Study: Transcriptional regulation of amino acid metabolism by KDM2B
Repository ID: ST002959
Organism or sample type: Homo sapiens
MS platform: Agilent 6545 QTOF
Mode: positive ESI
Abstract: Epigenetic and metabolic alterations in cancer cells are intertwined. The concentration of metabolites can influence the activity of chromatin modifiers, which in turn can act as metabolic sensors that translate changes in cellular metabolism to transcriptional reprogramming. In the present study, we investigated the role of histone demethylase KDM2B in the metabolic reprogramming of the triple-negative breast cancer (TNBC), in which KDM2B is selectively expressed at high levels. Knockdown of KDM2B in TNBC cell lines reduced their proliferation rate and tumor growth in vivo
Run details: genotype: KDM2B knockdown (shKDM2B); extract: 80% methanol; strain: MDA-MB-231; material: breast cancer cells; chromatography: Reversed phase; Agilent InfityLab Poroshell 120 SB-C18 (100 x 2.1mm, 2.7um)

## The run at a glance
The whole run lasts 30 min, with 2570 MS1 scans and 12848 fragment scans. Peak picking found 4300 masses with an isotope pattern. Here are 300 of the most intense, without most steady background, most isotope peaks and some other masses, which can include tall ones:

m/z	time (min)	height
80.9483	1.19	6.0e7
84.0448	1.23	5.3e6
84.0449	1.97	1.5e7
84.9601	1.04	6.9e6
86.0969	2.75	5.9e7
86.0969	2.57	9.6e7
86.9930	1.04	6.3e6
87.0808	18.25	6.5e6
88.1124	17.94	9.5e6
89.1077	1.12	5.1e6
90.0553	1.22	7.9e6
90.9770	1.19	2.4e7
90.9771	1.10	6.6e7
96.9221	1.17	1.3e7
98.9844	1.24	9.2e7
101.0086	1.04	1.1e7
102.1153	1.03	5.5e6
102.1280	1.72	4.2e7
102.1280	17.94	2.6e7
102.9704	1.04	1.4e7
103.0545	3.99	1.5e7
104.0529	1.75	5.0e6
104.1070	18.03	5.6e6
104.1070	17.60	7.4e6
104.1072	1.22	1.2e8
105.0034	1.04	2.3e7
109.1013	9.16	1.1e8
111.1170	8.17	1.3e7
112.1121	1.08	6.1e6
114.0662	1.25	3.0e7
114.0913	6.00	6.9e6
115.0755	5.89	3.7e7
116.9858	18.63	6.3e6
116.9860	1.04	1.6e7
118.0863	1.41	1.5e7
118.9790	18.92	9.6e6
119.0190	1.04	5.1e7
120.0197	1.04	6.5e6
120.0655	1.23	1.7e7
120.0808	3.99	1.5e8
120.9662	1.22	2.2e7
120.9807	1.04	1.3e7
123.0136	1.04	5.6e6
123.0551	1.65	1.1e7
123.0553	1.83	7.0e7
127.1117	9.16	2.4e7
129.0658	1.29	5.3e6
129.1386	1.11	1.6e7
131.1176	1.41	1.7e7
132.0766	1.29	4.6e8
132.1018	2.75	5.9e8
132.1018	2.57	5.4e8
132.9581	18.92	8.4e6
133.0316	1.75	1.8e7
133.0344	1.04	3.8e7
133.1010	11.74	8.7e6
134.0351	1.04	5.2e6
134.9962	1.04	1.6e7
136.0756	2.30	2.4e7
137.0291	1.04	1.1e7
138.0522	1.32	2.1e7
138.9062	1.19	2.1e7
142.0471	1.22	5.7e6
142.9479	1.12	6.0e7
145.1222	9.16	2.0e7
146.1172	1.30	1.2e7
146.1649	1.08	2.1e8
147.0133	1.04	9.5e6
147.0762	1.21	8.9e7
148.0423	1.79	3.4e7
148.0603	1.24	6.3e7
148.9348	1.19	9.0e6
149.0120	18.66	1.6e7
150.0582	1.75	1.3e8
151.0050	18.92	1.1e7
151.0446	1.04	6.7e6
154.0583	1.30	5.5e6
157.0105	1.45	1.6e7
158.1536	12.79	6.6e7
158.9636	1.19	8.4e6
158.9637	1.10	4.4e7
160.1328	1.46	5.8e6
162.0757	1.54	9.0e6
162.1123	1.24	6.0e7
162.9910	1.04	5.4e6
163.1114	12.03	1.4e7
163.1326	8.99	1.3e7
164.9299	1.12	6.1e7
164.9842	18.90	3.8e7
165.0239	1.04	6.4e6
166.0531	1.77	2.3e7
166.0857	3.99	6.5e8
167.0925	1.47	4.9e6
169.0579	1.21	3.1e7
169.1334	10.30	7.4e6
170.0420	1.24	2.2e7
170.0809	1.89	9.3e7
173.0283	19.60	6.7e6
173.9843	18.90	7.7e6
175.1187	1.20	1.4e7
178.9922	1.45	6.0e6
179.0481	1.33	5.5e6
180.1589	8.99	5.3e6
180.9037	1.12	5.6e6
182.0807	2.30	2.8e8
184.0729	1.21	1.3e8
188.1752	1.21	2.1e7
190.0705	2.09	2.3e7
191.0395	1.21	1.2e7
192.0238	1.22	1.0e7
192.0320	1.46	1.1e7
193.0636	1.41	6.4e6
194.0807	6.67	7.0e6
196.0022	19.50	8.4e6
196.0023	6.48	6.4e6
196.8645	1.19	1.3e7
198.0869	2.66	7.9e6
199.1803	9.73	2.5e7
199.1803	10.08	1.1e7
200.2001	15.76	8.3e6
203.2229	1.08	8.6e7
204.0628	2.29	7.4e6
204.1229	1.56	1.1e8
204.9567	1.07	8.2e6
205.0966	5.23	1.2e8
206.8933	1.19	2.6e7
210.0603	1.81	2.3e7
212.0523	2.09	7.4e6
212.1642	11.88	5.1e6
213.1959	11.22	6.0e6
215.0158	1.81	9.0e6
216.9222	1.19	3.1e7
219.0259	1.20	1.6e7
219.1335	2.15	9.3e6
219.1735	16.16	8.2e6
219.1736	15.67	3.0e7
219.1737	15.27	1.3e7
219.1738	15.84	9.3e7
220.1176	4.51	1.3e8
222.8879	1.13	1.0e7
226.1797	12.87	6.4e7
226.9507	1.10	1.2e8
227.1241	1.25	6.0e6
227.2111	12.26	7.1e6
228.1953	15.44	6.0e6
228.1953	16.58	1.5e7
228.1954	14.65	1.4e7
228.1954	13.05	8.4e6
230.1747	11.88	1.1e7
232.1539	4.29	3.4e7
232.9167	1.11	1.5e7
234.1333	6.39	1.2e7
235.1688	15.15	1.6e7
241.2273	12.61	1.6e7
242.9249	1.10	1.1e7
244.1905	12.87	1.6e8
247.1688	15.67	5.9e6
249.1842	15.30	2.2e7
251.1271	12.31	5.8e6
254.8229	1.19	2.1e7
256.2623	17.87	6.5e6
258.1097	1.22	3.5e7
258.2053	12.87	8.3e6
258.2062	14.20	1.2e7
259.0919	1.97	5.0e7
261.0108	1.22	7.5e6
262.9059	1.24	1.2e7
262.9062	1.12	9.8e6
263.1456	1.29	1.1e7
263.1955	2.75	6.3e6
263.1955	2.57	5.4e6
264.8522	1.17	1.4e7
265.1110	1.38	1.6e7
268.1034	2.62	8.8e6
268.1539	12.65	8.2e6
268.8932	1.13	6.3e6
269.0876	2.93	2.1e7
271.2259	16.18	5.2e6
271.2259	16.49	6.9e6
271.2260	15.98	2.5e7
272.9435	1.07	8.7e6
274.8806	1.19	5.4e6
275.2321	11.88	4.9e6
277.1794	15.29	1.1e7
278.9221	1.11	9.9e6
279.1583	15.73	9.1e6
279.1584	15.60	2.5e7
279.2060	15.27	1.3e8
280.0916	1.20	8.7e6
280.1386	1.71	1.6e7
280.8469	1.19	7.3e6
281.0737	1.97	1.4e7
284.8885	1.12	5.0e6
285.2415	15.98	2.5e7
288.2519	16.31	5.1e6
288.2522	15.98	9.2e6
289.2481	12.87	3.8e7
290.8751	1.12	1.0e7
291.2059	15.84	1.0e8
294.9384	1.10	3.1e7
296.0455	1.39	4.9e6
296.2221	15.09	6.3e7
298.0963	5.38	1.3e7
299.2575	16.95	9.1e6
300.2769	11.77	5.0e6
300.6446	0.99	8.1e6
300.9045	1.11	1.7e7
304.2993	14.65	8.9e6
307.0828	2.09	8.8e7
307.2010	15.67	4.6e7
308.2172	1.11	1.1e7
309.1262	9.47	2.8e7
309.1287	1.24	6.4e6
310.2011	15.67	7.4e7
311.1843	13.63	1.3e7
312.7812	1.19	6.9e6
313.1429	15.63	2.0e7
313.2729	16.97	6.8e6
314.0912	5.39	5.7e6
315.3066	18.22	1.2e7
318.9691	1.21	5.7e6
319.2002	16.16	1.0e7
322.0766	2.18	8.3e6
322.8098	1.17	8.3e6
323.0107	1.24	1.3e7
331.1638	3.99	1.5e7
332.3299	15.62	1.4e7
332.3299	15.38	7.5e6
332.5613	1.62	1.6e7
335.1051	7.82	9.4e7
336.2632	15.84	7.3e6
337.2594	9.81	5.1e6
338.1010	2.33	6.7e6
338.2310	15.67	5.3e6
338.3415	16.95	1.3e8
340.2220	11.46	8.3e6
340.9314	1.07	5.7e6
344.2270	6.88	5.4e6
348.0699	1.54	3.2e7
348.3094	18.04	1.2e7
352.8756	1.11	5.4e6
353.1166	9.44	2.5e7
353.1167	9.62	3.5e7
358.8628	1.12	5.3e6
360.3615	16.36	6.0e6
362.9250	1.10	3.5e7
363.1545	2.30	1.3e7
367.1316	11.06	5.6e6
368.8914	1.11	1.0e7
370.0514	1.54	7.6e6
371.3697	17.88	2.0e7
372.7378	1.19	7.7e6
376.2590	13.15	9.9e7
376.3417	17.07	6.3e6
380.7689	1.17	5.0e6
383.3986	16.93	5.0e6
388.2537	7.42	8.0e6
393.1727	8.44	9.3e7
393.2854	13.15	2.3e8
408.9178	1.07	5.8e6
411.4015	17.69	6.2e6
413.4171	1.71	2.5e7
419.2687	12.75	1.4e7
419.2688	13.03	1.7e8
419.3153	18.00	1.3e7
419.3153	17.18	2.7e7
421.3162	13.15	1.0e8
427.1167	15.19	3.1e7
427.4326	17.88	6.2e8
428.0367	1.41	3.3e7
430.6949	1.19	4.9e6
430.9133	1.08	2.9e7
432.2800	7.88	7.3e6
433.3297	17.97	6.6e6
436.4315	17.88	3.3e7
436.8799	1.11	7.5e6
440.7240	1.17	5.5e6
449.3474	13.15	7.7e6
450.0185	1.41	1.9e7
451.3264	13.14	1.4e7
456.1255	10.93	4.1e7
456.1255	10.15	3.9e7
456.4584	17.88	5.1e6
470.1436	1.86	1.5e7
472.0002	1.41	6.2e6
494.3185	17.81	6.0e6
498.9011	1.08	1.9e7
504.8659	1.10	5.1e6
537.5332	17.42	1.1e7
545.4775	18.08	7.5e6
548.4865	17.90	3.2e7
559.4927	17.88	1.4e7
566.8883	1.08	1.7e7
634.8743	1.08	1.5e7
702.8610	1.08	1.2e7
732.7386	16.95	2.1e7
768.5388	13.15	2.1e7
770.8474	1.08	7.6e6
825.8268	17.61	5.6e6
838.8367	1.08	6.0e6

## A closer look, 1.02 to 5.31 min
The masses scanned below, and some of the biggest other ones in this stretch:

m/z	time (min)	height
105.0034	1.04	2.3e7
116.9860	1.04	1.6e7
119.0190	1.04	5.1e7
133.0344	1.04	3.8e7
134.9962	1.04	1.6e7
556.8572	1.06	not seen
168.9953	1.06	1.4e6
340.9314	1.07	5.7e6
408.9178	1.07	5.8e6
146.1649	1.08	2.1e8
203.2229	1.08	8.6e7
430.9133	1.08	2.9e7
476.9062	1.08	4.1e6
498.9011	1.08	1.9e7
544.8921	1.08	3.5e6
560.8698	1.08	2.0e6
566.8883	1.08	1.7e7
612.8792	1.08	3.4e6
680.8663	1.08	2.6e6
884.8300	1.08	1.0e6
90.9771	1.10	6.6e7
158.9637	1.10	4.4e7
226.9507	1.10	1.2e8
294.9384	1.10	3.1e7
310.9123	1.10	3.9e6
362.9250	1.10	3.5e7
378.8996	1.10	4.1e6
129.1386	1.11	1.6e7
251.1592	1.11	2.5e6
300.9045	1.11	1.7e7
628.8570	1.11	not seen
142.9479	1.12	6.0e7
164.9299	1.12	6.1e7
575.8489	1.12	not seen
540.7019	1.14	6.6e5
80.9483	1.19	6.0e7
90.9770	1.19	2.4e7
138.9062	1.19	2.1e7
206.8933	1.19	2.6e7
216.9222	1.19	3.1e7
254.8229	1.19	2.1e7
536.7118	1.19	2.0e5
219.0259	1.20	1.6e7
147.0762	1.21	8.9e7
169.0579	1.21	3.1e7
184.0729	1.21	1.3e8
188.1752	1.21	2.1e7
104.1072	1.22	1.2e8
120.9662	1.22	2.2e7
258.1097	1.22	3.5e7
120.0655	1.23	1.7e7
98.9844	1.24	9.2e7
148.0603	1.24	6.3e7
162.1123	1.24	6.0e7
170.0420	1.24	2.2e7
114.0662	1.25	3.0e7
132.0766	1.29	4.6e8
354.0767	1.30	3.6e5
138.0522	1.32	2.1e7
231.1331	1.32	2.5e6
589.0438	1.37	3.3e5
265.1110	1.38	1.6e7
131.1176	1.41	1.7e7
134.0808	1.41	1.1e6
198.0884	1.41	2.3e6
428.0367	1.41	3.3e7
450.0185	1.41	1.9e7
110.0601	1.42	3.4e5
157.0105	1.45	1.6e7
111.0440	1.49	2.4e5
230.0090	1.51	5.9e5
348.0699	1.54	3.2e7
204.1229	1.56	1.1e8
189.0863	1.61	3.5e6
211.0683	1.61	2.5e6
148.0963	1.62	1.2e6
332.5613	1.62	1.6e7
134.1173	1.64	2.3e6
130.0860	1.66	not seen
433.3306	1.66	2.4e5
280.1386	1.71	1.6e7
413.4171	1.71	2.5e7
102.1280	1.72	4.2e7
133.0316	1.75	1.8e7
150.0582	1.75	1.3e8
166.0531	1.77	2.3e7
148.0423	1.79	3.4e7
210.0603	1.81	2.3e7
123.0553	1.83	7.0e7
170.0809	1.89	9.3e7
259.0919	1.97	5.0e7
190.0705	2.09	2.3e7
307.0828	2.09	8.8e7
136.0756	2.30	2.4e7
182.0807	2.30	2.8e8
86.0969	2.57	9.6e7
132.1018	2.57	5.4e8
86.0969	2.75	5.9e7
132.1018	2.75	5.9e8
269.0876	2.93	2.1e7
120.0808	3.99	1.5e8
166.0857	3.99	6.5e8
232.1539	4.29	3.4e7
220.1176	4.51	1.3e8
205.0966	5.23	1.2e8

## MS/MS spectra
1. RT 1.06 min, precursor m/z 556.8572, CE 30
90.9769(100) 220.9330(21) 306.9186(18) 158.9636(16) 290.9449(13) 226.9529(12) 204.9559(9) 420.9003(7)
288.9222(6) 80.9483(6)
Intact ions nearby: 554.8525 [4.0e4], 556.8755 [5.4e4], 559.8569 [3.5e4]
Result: Likely inorganic or metal-containing ion.

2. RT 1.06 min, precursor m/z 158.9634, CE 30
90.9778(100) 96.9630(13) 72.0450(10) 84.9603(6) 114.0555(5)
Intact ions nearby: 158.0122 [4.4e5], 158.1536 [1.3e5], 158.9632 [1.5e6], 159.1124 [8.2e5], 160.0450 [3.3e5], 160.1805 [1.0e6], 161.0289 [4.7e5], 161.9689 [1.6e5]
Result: Likely salt cluster ion.

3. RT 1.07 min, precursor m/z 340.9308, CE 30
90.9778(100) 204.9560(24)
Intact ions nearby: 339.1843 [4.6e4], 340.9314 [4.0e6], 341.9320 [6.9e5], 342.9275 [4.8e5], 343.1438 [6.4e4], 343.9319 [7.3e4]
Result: Likely inorganic or metal-containing ion.

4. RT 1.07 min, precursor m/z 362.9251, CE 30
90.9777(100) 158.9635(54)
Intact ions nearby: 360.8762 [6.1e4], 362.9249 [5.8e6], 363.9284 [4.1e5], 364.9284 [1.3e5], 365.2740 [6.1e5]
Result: Likely salt cluster ion.

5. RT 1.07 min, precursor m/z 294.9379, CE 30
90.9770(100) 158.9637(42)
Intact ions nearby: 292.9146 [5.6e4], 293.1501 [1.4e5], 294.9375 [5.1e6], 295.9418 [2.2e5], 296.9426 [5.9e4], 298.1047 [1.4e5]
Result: Likely salt cluster ion.

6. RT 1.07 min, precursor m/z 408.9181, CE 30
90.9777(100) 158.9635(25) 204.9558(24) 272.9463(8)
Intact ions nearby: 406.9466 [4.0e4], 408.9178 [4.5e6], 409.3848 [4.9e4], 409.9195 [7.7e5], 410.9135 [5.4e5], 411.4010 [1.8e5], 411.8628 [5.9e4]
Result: Likely inorganic or metal-containing ion.

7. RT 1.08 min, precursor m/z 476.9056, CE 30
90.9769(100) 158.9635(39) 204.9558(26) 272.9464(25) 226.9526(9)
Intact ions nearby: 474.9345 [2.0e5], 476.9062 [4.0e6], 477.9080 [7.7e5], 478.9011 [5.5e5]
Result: Likely inorganic or metal-containing ion.

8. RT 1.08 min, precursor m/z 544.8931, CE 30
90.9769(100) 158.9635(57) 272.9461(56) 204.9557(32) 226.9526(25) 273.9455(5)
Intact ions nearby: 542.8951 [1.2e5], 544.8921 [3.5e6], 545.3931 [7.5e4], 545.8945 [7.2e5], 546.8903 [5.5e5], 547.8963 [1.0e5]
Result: Likely inorganic or metal-containing ion.

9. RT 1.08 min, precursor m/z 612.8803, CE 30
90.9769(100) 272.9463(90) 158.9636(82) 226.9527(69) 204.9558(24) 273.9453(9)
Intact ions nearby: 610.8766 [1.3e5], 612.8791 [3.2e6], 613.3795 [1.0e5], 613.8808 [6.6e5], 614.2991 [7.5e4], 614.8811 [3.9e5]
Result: Likely inorganic or metal-containing ion.

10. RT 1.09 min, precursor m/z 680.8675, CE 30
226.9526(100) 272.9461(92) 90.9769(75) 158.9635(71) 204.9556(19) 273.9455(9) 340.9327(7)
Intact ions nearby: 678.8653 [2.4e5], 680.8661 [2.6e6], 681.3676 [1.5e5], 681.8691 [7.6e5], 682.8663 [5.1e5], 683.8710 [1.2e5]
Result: Likely inorganic or metal-containing ion.

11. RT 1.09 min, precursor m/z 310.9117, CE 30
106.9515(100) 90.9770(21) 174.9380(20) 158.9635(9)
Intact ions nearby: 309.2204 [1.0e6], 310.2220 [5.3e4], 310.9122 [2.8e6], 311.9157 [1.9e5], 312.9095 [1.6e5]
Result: Likely inorganic or metal-containing ion.

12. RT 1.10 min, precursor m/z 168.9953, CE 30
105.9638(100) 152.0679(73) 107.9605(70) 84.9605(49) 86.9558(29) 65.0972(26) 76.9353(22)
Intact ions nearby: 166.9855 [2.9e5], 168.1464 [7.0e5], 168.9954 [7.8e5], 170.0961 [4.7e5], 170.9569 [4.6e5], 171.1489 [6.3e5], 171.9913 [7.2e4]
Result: Likely inorganic or metal-containing ion.

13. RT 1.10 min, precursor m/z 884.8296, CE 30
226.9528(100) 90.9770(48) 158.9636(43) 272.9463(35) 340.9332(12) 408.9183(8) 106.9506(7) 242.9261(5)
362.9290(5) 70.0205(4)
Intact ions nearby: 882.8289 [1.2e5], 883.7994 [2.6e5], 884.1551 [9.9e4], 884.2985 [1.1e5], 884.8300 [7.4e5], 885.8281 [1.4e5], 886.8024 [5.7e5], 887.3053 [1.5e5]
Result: Reads as salt cluster ion (C12H23O24S2PNa7K2+).

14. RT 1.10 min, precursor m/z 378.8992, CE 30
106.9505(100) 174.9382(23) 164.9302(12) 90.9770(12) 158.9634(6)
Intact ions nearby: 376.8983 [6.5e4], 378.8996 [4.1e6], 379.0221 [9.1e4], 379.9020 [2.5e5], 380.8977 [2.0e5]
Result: Likely inorganic or metal-containing ion.

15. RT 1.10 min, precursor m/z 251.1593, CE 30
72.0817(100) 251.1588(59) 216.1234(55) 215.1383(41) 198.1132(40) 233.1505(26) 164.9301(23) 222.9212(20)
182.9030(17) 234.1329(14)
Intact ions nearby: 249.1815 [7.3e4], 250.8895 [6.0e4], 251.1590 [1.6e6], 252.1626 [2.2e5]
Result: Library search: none. No confident formula. Neutral losses: H2O to 233.1505, H2O + NH3 to 216.1234.

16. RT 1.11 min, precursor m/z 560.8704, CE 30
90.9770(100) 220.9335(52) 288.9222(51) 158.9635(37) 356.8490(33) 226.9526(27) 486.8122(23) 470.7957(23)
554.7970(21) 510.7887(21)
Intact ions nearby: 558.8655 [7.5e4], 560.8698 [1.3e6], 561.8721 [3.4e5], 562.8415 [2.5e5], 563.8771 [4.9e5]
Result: Likely inorganic or metal-containing ion.

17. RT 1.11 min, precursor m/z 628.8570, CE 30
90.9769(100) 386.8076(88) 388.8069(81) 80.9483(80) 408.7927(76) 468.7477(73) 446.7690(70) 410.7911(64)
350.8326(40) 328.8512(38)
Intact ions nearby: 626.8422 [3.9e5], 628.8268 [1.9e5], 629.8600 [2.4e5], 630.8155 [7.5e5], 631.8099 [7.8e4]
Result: Likely inorganic or metal-containing ion.

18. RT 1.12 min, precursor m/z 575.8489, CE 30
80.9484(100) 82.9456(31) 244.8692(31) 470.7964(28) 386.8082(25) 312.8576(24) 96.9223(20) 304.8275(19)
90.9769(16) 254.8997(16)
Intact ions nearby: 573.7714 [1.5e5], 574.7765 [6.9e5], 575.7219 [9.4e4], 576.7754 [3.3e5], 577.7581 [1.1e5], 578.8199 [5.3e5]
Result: Likely inorganic or metal-containing ion.

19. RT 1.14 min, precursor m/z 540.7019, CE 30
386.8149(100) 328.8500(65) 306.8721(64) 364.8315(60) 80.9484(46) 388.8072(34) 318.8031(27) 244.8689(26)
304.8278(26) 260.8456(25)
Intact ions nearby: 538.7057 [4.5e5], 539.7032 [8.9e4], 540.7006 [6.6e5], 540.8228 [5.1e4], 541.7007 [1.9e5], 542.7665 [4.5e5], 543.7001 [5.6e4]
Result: Likely inorganic or metal-containing ion.

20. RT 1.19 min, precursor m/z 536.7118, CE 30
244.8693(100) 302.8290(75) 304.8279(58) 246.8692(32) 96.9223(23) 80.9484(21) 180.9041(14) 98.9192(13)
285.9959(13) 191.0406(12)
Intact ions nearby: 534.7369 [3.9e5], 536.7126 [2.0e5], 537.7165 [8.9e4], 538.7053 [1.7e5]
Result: Likely inorganic or metal-containing ion.

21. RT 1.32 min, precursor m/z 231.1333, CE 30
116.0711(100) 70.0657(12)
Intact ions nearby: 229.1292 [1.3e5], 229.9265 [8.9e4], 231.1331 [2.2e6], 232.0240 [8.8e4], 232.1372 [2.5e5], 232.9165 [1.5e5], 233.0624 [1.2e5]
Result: Ion formula C10H19N2O4+; adduct and structure open.
Fragment ions:
116.0711 C5H10NO2+
70.0657 C4H8N+

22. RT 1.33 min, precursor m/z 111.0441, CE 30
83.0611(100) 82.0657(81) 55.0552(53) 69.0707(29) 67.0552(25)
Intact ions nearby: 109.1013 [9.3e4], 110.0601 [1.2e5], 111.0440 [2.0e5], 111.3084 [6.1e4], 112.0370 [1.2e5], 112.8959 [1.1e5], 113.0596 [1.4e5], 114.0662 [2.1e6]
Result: Ion formula C6H7O2+; adduct and structure open. A better scan would help confirm this.

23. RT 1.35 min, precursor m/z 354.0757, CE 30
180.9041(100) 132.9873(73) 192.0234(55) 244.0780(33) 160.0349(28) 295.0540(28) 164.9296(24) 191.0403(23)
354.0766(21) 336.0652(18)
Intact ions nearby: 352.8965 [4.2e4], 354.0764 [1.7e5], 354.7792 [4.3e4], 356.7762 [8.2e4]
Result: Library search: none. No confident formula. Neutral losses: C6H10O5 to 192.0234.

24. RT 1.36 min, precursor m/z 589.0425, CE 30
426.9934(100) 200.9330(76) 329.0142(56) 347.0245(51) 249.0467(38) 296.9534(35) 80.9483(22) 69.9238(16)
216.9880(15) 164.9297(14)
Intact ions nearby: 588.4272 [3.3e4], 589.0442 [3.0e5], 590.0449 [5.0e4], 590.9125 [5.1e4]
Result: Neutral formula C15H24N2O17P2 ([M+Na]+); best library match Uridine diphosphate glucose, SMILES O=c1nc(O)ccn1C1OC(COP(=O)(O)OP(=O)(O)OC2OC(CO)C(O)C(O)C2O)C(O)C1O. Stereochemistry is not determined.
Fragment ions:
426.9934 C9H14N2NaO12P2+
329.0142 C12H9O11+
216.9880 C5H7NaO6P+

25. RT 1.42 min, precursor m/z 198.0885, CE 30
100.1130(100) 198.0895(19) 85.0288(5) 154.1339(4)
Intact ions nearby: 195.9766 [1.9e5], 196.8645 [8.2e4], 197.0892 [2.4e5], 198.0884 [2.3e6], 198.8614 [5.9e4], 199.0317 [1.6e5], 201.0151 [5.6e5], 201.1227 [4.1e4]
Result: Ion formula C8H17KNO2+; adduct and structure open. This ion alone may not settle the call.
Fragment ions:
198.0895 precursor
100.1130 C6H14N+ loss of C2H3KO2
85.0288 C4H5O2+

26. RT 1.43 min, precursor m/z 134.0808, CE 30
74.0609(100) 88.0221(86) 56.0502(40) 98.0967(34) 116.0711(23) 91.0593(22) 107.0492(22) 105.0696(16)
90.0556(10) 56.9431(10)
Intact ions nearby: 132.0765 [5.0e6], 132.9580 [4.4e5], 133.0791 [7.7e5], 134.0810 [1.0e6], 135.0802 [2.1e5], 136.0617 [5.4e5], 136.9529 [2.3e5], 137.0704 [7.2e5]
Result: Ion C5H12NO3+, likely [M+H]+ of C5H11NO3; structure open.

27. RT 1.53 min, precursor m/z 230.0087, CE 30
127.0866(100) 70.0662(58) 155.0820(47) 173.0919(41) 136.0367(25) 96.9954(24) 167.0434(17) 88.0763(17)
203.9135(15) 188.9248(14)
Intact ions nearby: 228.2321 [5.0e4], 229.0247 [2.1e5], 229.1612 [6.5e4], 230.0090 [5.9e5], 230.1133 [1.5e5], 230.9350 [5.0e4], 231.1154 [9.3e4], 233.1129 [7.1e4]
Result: Ion formula C6H9NNaO5S+; adduct and structure open. This ion alone may not settle the call. Much of the strong signal is not assigned to this ion.

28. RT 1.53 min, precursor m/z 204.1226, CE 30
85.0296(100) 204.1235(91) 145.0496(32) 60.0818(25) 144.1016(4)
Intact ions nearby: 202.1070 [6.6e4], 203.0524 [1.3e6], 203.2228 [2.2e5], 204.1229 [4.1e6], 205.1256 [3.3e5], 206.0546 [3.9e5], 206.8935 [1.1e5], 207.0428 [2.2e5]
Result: Acetylcarnitine, C9H18NO4, [M]+, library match (level 2). SMILES C[N+](C)(C)CC(CC(=O)O)OC(C)=O.
Fragment ions:
204.1235 precursor
145.0496 C6H9O4+ (*CC(CC(=O)O)OC(C)=O)
144.1016 C7H14NO2+ loss of C2H4O2
85.0296 C4H5O2+ acylcarnitine marker
60.0818 C3H10N+ protonated trimethylamine

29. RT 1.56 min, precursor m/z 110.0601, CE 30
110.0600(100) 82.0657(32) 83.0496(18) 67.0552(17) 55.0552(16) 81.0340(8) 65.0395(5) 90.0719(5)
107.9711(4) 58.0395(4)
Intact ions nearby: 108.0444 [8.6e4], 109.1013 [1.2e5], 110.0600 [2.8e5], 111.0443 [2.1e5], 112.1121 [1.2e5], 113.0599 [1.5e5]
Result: Ion formula C6H8NO+; adduct and structure open.
Fragment ions:
110.0600 precursor
83.0496 C5H7O+ loss of HCN
82.0657 C5H8N+ loss of CO
81.0340 C5H5O+ loss of CH3N
67.0552 C5H7+ loss of HNCO
65.0395 C5H5+ loss of CH3NO
55.0552 C4H7+ loss of C2HNO

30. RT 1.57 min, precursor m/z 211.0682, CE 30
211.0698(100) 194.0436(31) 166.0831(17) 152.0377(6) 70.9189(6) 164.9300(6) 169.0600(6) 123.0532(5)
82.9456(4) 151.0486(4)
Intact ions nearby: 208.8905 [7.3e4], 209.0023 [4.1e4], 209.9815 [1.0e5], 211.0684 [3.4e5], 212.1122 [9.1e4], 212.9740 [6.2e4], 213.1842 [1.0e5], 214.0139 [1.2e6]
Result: [M+Na]+ of C7H12N2O4: Aceglutamide, CC(=O)NC(CCC(N)=O)C(=O)O.

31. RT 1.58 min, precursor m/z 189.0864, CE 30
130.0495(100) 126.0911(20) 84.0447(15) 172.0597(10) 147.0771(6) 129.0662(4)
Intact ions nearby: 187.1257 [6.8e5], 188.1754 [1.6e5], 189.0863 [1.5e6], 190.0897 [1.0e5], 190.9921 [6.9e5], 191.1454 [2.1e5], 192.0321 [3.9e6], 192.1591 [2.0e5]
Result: Elutes with scan 30, and the two masses fit one molecule, C7H12N2O4, as [M+Na]+ there and [M+H]+ here. The ion is then C7H13N2O4+.
Fragment ions:
147.0771 C5H11N2O3+ loss of C2H2O
130.0495 C5H8NO3+ loss of C2H5NO
129.0662 C5H9N2O2+ loss of C2H4O2
84.0447 C4H6NO+

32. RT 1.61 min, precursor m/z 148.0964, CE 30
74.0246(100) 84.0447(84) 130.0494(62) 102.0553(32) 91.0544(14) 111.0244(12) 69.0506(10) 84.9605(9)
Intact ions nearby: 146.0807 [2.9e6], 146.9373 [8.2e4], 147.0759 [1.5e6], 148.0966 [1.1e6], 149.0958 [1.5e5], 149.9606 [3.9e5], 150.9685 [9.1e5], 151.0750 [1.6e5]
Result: Ion formula C6H14NO3+; adduct and structure open.
Fragment ions:
102.0553 C4H8NO2+ loss of C2H6O
84.0447 C4H6NO+
74.0246 C2H4NO2+ loss of C4H10O

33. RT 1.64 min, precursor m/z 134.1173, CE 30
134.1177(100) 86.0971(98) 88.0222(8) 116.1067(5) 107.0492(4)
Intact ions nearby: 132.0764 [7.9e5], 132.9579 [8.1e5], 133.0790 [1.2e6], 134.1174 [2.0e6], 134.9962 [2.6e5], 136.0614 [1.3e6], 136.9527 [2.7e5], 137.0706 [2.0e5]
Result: Ion formula C6H16NO2+; adduct and structure open.
Fragment ions:
134.1177 precursor
116.1067 C6H14NO+ loss of H2O
86.0971 C5H12N+ loss of CH4O2

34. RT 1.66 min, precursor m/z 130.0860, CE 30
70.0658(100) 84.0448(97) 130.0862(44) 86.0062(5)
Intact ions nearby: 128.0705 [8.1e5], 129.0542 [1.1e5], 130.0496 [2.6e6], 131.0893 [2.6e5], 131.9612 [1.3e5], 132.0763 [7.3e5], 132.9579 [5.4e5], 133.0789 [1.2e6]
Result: Ion formula C6H12NO2+; adduct and structure open. May be an in-source fragment.
Fragment ions:
130.0862 precursor
84.0448 C4H6NO+ loss of C2H6O
70.0658 C4H8N+ loss of C2H4O2

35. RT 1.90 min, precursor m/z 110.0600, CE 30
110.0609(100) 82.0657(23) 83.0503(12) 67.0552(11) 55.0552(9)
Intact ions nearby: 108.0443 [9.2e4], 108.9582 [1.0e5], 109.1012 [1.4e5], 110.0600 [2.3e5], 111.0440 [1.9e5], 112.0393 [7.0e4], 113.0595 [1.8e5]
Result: Ion formula C6H8NO+; adduct and structure open.
Fragment ions:
110.0609 precursor
83.0503 C5H7O+ loss of HCN
82.0657 C5H8N+ loss of CO
67.0552 C5H7+ loss of HNCO
55.0552 C4H7+ loss of C2HNO

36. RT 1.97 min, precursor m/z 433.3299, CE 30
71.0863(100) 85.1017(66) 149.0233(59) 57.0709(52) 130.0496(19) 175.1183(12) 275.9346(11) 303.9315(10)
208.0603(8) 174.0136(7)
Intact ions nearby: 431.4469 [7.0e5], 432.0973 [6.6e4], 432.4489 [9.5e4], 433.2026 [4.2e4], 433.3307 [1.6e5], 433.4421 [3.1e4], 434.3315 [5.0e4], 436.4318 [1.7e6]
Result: Ion C27H45O4+, likely [M+H]+ of C27H44O4; structure open. A better scan would help confirm this.
Fragment ions:
149.0233 C8H5O3+
85.1017 C6H13+
71.0863 C5H11+
57.0709 C4H9+
Candidates for C27H44O4 [M+H]+, with the chance of each:
12% CC(C)CCCCCCCOC(=O)c1ccccc1C(=O)OCCCCCCC(C)C
8% 2-O-decyl 1-O-nonyl benzene-1,2-dicarboxylate, CCCCCCCCCCOC(=O)c1ccccc1C(=O)OCCCCCCCCC
80% something else

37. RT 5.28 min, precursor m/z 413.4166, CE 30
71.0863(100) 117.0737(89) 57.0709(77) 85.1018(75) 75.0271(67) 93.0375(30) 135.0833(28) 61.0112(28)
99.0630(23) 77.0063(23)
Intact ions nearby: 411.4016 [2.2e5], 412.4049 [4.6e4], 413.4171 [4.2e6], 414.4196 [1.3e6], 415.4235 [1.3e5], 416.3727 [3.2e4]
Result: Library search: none. No confident formula. Fragments with one fitting formula: 85.1018 C6H13+, 71.0863 C5H11+.

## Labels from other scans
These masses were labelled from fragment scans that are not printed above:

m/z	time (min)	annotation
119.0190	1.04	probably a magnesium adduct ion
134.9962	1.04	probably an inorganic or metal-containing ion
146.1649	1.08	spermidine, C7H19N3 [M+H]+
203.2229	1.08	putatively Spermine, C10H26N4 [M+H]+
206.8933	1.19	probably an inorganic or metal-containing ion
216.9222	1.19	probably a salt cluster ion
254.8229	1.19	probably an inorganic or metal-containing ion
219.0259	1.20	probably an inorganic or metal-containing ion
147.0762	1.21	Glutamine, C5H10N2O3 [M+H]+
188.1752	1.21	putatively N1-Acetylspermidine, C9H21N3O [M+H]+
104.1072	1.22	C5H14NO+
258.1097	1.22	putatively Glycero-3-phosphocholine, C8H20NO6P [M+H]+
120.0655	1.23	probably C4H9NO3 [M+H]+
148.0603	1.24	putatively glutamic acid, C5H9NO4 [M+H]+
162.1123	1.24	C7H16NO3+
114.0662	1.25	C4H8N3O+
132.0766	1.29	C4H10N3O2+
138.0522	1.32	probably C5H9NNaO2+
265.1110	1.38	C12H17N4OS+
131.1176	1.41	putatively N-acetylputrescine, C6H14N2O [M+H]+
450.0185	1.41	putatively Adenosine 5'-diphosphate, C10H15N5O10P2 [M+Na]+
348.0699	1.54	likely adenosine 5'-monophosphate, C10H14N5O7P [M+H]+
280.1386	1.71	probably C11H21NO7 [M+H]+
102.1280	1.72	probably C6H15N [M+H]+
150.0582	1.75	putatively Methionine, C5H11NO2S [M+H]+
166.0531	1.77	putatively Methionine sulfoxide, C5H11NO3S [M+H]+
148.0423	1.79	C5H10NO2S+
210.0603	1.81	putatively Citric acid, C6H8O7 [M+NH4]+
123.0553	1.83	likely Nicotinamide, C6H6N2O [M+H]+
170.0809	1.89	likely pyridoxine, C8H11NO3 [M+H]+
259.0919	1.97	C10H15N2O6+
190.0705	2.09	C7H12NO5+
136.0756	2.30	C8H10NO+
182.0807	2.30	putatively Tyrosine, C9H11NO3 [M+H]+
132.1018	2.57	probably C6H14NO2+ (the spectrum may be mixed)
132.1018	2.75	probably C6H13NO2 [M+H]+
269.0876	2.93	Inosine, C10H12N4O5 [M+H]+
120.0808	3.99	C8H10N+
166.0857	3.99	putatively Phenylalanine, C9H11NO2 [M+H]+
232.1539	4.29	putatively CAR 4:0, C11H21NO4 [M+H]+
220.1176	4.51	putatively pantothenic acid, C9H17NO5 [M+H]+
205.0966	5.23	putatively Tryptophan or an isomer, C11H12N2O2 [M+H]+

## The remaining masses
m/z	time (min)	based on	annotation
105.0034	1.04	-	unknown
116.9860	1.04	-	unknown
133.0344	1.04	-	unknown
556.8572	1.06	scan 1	probably an inorganic or metal-containing ion (not in the survey scan, so doubtful)
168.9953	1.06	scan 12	probably an inorganic or metal-containing ion
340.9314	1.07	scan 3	probably an inorganic or metal-containing ion
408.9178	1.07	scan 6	probably an inorganic or metal-containing ion
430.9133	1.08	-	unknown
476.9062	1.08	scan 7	probably an inorganic or metal-containing ion
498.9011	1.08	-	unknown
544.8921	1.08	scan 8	probably an inorganic or metal-containing ion
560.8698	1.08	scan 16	probably an inorganic or metal-containing ion
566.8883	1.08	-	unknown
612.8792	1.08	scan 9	probably an inorganic or metal-containing ion
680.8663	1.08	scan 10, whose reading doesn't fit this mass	unknown
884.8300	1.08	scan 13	probably a salt cluster ion
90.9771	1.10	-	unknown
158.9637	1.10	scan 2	probably a salt cluster ion
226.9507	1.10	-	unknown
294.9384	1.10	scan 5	probably a salt cluster ion
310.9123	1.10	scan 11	probably an inorganic or metal-containing ion
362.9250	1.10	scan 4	probably a salt cluster ion
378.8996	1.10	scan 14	probably an inorganic or metal-containing ion
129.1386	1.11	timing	probably [M+H-NH3]+ of the molecule that gives 146.1649 (spermidine)
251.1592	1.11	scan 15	unknown
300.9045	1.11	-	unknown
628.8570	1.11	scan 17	probably an inorganic or metal-containing ion (not in the survey scan, so doubtful)
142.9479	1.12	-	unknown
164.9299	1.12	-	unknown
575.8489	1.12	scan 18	probably an inorganic or metal-containing ion (not in the survey scan, so doubtful)
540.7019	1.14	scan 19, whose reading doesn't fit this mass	unknown
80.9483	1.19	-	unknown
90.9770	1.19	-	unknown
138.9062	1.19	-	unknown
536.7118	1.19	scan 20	probably an inorganic or metal-containing ion
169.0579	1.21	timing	probably [M+Na]+ of the molecule that gives 147.0762 (Glutamine)
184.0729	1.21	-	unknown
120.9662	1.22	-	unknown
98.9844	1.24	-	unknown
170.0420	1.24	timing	probably [M+Na]+ of the molecule that gives 148.0603 (putatively glutamic acid)
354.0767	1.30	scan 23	unknown
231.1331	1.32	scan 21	C10H19N2O4+
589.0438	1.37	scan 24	putatively Uridine diphosphate glucose or an isomer, C15H24N2O17P2 [M+Na]+
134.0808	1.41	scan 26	probably C5H11NO3 [M+H]+
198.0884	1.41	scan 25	probably C8H17KNO2+
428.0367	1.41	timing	probably [M+H]+ of the molecule that gives 450.0185 (putatively Adenosine 5'-diphosphate)
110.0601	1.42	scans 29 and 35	C6H8NO+
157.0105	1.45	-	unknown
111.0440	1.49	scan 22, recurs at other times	probably C6H7O2+ (perhaps background, or a peak's tail)
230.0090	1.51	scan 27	probably C6H9NNaO5S+ (the spectrum may be mixed)
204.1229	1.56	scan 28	putatively Acetylcarnitine, C9H18NO4 [M]+
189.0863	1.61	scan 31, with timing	probably [M+H]+ of the molecule that gives 211.0683 (likely Aceglutamide)
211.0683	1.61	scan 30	likely Aceglutamide, C7H12N2O4 [M+Na]+
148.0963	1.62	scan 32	C6H14NO3+
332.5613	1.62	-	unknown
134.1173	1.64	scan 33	C6H16NO2+
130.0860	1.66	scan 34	C6H12NO2+ (not in the survey scan, so doubtful)
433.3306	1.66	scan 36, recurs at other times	probably C27H44O4 [M+H]+ (perhaps background, or a peak's tail)
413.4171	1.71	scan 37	unknown
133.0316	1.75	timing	probably [M+H-NH3]+ of the molecule that gives 150.0582 (putatively Methionine)
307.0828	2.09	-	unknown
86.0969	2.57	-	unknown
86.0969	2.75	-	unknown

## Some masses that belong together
- At 1.08 min, 2 masses probably come from one molecule, spermidine (C7H19N3): 146.1649 [M+H]+ and 129.1386 [M+H-NH3]+.
- At 1.21 min, 2 masses probably come from one molecule, Glutamine (C5H10N2O3): 147.0762 [M+H]+ and 169.0579 [M+Na]+.
- At 1.24 min, 2 masses probably come from one molecule, putatively glutamic acid (C5H9NO4): 148.0603 [M+H]+ and 170.0420 [M+Na]+.
- At 1.41 min, 2 masses probably come from one molecule, putatively Adenosine 5'-diphosphate (C10H15N5O10P2): 450.0185 [M+Na]+ and 428.0367 [M+H]+.
- At 1.61 min, 2 masses probably come from one molecule, likely Aceglutamide (C7H12N2O4): 211.0683 [M+Na]+ and 189.0863 [M+H]+.
- At 1.75 min, 2 masses probably come from one molecule, putatively Methionine (C5H11NO2S): 150.0582 [M+H]+ and 133.0316 [M+H-NH3]+.